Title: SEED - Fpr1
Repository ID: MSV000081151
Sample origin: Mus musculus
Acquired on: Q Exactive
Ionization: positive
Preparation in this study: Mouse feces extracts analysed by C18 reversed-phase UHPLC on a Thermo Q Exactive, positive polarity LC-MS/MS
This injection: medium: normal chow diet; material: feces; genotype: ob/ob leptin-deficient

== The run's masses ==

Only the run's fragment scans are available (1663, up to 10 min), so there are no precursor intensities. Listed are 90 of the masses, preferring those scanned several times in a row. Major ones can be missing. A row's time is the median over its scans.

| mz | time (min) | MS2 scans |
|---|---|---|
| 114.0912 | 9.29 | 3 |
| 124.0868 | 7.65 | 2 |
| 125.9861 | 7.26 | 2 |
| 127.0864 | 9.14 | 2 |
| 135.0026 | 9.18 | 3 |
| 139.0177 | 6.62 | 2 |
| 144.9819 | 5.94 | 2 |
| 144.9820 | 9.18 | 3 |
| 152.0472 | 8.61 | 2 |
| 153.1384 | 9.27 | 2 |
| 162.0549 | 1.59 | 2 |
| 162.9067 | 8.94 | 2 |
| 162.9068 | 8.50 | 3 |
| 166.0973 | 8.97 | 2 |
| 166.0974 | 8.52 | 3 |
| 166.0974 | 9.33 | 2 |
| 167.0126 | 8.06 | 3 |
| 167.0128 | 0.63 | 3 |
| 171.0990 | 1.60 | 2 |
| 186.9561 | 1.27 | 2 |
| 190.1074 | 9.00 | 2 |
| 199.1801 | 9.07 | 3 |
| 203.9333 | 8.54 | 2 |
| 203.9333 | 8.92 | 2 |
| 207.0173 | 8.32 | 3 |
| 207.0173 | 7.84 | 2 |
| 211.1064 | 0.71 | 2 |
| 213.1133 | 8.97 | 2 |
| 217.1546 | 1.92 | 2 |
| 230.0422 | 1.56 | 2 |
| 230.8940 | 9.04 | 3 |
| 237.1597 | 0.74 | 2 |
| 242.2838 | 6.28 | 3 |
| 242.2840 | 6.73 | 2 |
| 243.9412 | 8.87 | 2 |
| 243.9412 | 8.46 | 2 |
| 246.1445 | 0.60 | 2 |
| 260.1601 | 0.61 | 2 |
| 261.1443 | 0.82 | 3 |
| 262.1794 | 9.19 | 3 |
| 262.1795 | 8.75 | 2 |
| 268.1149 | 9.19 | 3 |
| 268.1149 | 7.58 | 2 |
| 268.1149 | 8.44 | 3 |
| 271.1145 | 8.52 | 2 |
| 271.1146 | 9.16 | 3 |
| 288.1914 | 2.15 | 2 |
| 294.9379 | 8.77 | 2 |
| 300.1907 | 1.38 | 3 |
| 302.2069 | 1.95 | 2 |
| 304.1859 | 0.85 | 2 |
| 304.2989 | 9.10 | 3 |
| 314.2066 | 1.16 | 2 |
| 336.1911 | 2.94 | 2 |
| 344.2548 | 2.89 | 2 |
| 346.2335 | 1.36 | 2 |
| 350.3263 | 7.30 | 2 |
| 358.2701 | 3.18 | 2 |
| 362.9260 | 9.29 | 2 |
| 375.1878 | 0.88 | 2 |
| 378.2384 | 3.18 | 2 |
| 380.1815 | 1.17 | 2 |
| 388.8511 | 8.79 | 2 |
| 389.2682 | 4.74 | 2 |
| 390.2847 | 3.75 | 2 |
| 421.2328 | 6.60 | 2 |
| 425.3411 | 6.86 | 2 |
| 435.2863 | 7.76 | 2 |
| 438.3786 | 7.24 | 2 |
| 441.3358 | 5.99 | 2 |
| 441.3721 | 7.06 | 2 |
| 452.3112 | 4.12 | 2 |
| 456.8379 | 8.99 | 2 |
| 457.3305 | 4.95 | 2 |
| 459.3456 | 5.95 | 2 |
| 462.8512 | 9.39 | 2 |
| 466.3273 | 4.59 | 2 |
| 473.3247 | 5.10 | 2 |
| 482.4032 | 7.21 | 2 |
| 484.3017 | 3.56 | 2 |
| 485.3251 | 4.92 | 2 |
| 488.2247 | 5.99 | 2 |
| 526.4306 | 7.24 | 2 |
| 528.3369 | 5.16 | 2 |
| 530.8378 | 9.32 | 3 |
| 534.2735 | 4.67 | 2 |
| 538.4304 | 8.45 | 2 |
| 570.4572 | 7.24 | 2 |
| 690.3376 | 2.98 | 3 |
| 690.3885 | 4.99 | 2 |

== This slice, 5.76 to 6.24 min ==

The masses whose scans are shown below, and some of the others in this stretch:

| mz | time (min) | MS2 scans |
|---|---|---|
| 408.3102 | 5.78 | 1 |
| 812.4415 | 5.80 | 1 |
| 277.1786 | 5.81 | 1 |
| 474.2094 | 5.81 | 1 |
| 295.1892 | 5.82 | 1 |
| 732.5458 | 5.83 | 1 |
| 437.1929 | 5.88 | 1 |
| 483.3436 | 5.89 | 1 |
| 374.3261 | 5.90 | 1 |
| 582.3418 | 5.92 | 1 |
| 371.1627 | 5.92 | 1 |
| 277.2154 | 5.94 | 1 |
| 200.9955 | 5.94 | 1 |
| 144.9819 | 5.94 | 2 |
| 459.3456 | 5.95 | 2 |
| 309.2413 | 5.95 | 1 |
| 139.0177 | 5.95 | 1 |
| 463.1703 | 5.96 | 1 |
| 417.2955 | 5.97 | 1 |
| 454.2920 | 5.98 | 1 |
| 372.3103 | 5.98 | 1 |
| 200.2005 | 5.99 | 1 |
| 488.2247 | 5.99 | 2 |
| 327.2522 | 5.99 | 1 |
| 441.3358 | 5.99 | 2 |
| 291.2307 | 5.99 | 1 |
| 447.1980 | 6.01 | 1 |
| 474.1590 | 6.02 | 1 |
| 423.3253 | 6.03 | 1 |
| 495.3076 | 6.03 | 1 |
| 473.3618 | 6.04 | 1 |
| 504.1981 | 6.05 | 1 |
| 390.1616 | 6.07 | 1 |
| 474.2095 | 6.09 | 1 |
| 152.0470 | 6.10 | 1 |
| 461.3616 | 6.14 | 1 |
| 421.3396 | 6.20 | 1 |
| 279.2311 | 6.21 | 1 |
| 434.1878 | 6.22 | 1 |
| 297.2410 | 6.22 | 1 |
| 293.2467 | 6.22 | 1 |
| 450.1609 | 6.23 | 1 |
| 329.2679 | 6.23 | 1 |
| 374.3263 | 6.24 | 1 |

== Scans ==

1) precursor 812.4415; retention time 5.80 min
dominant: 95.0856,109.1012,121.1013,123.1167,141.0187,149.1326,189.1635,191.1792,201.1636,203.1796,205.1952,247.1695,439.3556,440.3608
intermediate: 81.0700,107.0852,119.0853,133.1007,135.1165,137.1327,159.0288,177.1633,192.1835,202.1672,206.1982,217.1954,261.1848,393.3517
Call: Likely formula C41H62O15 ([M+NH4]+, ion C41H66NO15+). Confidence 0.93.
Assigned peaks: 81.0700 C6H9+ | 95.0856 C7H11+ | 107.0852 C8H11+ | 109.1012 C8H13+ | 119.0853 C9H11+ | 121.1013 C9H13+ | 123.1167 C9H15+ | 133.1007 C10H13+ | 135.1165 C10H15+ | 137.1327 C10H17+ | 141.0187 C6H5O4+ | 149.1326 C11H17+ | 159.0288 C6H7O5+ | 177.1633 C13H21+ | 189.1635 C14H21+ | 191.1792 C14H23+ | 201.1636 C15H21+ | 203.1796 C15H23+ | 205.1952 C15H25+ | 217.1954 C16H25+ | 247.1695 C16H23O2+ | 261.1848 C17H25O2+ | 393.3517 C29H45+ | 439.3556 C30H47O2+
Possible structures for C41H62O15 [M+NH4]+ (probability): Betavulgaroside IV, CC1(C)CCC2(C(=O)O)CCC3(C)C(=CCC4C5(C)CCC(OC6OC(C(=O)O)C(O)C(OC(OCC(=O)O)C(O)C(=O)O)C6O)C(C)(C)C5CCC43C)C2C1 0.43 | CC1C(OC2OC(C(=O)O)C(O)C(O)C2OC2OC(C(=O)O)C(O)C(O)C2O)CCC2(C)C1CCC1(C)C2CC=C2C3CC(C)(C(=O)O)CCC3(C)CCC21C 0.07 | other 0.50

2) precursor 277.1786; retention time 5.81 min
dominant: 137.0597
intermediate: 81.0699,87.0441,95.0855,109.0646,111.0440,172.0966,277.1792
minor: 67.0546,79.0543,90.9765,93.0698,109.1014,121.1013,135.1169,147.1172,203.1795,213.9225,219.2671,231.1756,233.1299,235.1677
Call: Composition C17H25O3+; not identified further. Confidence 1.00.
Assigned peaks: 81.0699 C6H9+ | 87.0441 C4H7O2+ | 95.0855 C7H11+ | 109.0646 C7H9O+ | 111.0440 C6H7O2+ | 135.1169 C10H15+ | 137.0597 C8H9O2+ | 147.1172 C11H15+ | 203.1795 C15H23+ (loss of C2H2O3) | 277.1792 C17H25O3+ (precursor)

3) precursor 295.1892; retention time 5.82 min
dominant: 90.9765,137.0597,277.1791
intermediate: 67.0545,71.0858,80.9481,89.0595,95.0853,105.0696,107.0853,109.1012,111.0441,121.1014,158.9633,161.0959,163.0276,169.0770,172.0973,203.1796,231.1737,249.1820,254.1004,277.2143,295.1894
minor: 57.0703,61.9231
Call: Composition C17H27O4+; not identified further. Confidence 0.99.
Assigned peaks: 57.0703 C4H9+ | 67.0545 C5H7+ | 71.0858 C5H11+ | 95.0853 C7H11+ | 105.0696 C8H9+ | 107.0853 C8H11+ | 109.1012 C8H13+ | 111.0441 C6H7O2+ | 121.1014 C9H13+ | 137.0597 C8H9O2+ | 161.0959 C11H13O+ | 203.1796 C15H23+ (loss of C2H4O4) | 231.1737 C16H23O+ (loss of CH2O2 + H2O) | 277.1791 C17H25O3+ (loss of H2O) | 295.1894 C17H27O4+ (precursor)

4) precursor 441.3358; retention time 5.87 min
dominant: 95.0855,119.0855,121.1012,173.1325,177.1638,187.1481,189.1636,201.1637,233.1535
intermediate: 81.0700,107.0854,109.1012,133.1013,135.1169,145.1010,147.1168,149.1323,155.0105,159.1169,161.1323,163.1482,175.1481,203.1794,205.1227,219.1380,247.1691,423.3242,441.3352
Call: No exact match. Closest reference: Obeticholic acid, CCC1C(O)C2C3CCC(C(C)CCC(=O)O)C3(C)CCC2C2(C)CCC(O)CC12 ([M+H-2H2O]+ 385.3101), shifted by +56.0262 (+C3H4O). That gives C29H45O3+. The scaffold is a hypothesis.
Assigned peaks: 81.0700 C6H9+ | 95.0855 C7H11+ | 107.0854 C8H11+ | 109.1012 C8H13+ | 119.0855 C9H11+ | 121.1012 C9H13+ | 133.1013 C10H13+ | 135.1169 C10H15+ | 145.1010 C11H13+ | 147.1168 C11H15+ | 149.1323 C11H17+ | 159.1169 C12H15+ | 161.1323 C12H17+ | 163.1482 C12H19+ | 173.1325 C13H17+ | 175.1481 C13H19+ | 177.1638 C13H21+ | 187.1481 C14H19+ | 189.1636 C14H21+ | 201.1637 C15H21+ | 203.1794 C15H23+ | 205.1227 C13H17O2+ | 219.1380 C14H19O2+ | 233.1535 C15H21O2+ | 247.1691 C16H23O2+ | 441.3352 C29H45O3+ (precursor)

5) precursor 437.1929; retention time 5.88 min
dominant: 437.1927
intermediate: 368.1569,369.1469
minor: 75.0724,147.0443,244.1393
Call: Best ion formula, uncertain: C24H30NaO6+.

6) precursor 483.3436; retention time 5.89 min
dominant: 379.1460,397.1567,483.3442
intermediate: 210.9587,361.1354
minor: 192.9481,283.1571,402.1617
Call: Composition C29H48NaO4+; not identified further. Another ion of the same compound would help confirm this. Some main peaks are unassigned, so the spectrum may be mixed.

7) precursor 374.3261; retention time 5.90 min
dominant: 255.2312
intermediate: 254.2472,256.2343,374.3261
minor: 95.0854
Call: [M]+ of C21H44NO4; a weak lead is bis(2-hydroxyethyl)-methyl-(2-tetradecanoyloxyethyl)azanium, CCCCCCCCCCCCCC(=O)OCC[N+](C)(CCO)CCO or something close to it. Confidence 0.60.
Assigned peaks: 254.2472 C16H32NO+ | 255.2312 C16H31O2+ | 374.3261 C21H44NO4+ (precursor)

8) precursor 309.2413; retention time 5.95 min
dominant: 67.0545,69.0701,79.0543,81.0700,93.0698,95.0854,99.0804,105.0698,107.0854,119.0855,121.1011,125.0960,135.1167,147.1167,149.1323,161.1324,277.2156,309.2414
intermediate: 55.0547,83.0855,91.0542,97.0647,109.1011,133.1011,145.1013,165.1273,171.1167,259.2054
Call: Composition C19H33O3+; not identified further. Confidence 1.00.
Assigned peaks: 55.0547 C4H7+ | 67.0545 C5H7+ | 69.0701 C5H9+ | 79.0543 C6H7+ | 81.0700 C6H9+ | 83.0855 C6H11+ | 91.0542 C7H7+ | 93.0698 C7H9+ | 95.0854 C7H11+ | 97.0647 C6H9O+ | 99.0804 C6H11O+ | 105.0698 C8H9+ | 107.0854 C8H11+ | 109.1011 C8H13+ | 119.0855 C9H11+ | 121.1011 C9H13+ | 125.0960 C8H13O+ | 133.1011 C10H13+ | 135.1167 C10H15+ | 145.1013 C11H13+ | 147.1167 C11H15+ | 149.1323 C11H17+ | 161.1324 C12H17+ | 165.1273 C11H17O+ | 259.2054 C18H27O+ | 277.2156 C18H29O2+ (loss of CH4O) | 309.2414 C19H33O3+ (precursor)

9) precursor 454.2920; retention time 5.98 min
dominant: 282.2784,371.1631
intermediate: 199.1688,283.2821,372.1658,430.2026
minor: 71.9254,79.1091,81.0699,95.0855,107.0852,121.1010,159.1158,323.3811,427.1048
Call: Best ion formula, uncertain: C21H45NO7P+. Confidence 0.84. Class: Glycerophospholipids.
Assigned peaks: 95.0855 C7H11+ | 107.0852 C8H11+ | 121.1010 C9H13+ | 199.1688 C12H23O2+ | 282.2784 C18H36NO+
Possible structures for C21H44NO7P [M+H]+ (probability): GPNAE 16:0, CCCCCCCCCCCCCCCC(=O)NCCOP(=O)(O)OCC(O)CO 0.44 | other 0.56

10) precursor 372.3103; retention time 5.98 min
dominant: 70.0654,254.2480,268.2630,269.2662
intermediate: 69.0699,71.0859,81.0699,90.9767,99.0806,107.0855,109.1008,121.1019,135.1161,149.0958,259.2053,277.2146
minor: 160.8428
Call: Composition C21H42NO4+; not identified further. Confidence 0.98.
Assigned peaks: 69.0699 C5H9+ | 70.0654 C4H8N+ | 71.0859 C5H11+ | 81.0699 C6H9+ | 99.0806 C6H11O+ | 107.0855 C8H11+ | 109.1008 C8H13+ | 121.1019 C9H13+ | 135.1161 C10H15+ | 149.0958 C10H13O+ | 254.2480 C16H32NO+ | 259.2053 C18H27O+ | 268.2630 C17H34NO+

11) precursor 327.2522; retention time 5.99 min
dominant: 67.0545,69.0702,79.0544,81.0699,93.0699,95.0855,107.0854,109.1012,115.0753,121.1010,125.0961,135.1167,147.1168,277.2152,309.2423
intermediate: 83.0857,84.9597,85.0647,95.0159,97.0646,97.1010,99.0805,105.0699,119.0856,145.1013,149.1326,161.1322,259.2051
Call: Composition C19H35O4+; not identified further. Confidence 1.00.
Assigned peaks: 67.0545 C5H7+ | 69.0702 C5H9+ | 79.0544 C6H7+ | 81.0699 C6H9+ | 83.0857 C6H11+ | 85.0647 C5H9O+ | 93.0699 C7H9+ | 95.0855 C7H11+ | 97.0646 C6H9O+ | 97.1010 C7H13+ | 99.0805 C6H11O+ | 105.0699 C8H9+ | 107.0854 C8H11+ | 109.1012 C8H13+ | 115.0753 C6H11O2+ | 119.0856 C9H11+ | 121.1010 C9H13+ | 125.0961 C8H13O+ | 135.1167 C10H15+ | 145.1013 C11H13+ | 147.1168 C11H15+ | 149.1326 C11H17+ | 161.1322 C12H17+ | 259.2051 C18H27O+ | 277.2152 C18H29O2+ | 309.2423 C19H33O3+ (loss of H2O)

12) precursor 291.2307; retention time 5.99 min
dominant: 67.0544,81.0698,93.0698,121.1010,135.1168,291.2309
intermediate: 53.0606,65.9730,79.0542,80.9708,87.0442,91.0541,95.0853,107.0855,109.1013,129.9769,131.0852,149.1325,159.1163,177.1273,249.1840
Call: Composition C19H31O2+; not identified further. Confidence 1.00. Class: Fatty Acyls.
Assigned peaks: 67.0544 C5H7+ | 79.0542 C6H7+ | 81.0698 C6H9+ | 87.0442 C4H7O2+ | 91.0541 C7H7+ | 93.0698 C7H9+ | 95.0853 C7H11+ | 107.0855 C8H11+ | 109.1013 C8H13+ | 121.1010 C9H13+ | 131.0852 C10H11+ | 135.1168 C10H15+ | 149.1325 C11H17+ | 159.1163 C12H15+ | 177.1273 C12H17O+ | 249.1840 C16H25O2+ (loss of C3H6) | 291.2309 C19H31O2+ (precursor)

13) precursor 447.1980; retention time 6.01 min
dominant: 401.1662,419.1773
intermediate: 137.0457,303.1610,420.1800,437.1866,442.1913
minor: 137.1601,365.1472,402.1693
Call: By mass alone: 137.0457 C5H5N4O+. Formula candidates: C19H32N6NaOS2+ 0.13.

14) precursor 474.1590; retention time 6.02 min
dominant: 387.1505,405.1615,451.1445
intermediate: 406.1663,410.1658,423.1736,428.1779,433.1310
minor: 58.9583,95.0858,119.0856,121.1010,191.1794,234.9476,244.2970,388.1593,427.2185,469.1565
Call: Formula candidates: C18H29NNaO12+ 0.09.

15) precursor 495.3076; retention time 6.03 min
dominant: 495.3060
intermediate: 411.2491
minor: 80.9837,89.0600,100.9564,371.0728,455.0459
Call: Composition C29H44NaO5+; not identified further. Another ion of the same compound would help confirm this. Confidence 0.97.
Assigned peaks: 411.2491 C24H36NaO4+ (loss of C5H8O) | 495.3060 C29H44NaO5+ (precursor)

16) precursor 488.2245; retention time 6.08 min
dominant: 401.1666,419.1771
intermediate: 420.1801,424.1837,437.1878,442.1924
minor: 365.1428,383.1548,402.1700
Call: Formula candidates: C19H39NO11P+ 0.16.

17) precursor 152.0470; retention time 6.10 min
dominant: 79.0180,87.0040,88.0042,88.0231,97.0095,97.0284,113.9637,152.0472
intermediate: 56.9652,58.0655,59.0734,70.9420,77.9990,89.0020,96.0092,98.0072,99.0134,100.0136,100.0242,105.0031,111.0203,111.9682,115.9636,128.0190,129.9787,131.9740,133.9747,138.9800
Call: By mass alone: 97.0284 C5H5O2+, 79.0180 C5H3O+, 58.0655 C3H8N+.

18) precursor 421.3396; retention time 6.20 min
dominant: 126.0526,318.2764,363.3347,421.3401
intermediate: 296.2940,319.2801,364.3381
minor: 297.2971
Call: [M+Na]+ of C23H46N2O3; probably pendecamaine, CCCCCCCCCCCCCCCC(=O)NCCC[N+](C)(C)CC(=O)[O-] or a near isomer. Confidence 0.78.
Assigned peaks: 126.0526 C4H9NNaO2+ | 296.2940 C19H38NO+ | 318.2764 C19H37NNaO+ | 363.3347 C21H44N2NaO+ (loss of C2H2O2) | 421.3401 C23H46N2NaO3+ (precursor)

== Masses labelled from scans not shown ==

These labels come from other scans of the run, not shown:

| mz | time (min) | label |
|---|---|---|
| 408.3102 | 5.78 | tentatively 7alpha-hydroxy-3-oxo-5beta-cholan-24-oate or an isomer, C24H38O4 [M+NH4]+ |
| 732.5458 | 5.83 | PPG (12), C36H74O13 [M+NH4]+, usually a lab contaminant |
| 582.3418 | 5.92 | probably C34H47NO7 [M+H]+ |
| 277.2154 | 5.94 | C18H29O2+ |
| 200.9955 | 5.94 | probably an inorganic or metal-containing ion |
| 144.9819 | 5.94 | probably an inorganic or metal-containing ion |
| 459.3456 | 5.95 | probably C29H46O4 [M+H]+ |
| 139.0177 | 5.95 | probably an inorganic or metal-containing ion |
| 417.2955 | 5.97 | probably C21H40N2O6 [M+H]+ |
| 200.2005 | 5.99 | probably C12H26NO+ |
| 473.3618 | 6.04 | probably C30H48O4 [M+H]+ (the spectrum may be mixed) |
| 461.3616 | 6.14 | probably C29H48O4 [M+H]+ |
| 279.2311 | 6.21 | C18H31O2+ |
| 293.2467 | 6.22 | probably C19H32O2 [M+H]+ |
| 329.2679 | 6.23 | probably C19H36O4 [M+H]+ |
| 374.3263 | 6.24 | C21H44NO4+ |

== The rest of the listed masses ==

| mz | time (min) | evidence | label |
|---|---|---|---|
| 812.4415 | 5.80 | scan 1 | probably C41H62O15 [M+NH4]+ |
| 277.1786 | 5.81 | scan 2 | C17H25O3+ |
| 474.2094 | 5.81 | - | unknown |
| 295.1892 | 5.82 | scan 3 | C17H27O4+ |
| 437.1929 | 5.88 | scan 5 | tentatively C24H30NaO6+ |
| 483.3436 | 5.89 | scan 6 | probably C29H48NaO4+ (the spectrum may be mixed) |
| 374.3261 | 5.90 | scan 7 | tentatively bis(2-hydroxyethyl)-methyl-(2-tetradecanoyloxyethyl)azanium or an isomer, C21H44NO4 [M]+, usually a lab contaminant |
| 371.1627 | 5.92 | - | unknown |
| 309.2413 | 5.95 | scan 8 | C19H33O3+ |
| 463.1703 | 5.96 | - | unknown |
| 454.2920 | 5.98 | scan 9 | tentatively C21H45NO7P+ |
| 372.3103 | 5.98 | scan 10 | C21H42NO4+ |
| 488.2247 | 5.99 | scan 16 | unknown |
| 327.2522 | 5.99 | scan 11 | C19H35O4+ |
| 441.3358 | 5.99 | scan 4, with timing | probably [M+H-H2O]+ of the molecule that gives 459.3456 (C29H46O4) |
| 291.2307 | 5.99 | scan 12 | C19H31O2+ |
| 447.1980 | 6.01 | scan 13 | unknown |
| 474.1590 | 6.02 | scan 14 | unknown |
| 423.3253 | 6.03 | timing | probably [M+H-2H2O]+ of the molecule that gives 459.3456 (C29H46O4) |
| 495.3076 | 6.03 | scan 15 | probably C29H44NaO5+ |
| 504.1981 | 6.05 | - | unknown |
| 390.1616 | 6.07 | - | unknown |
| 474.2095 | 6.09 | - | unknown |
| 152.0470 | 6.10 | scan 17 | unknown |
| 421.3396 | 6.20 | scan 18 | likely pendecamaine or an isomer, C23H46N2O3 [M+Na]+, usually a lab contaminant |
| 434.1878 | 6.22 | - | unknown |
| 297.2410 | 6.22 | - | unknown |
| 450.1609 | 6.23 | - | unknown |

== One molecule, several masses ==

- At 5.95 min, 3 masses probably come from one molecule, C29H46O4: 459.3456 [M+H]+, 441.3358 [M+H-H2O]+ and 423.3253 [M+H-2H2O]+.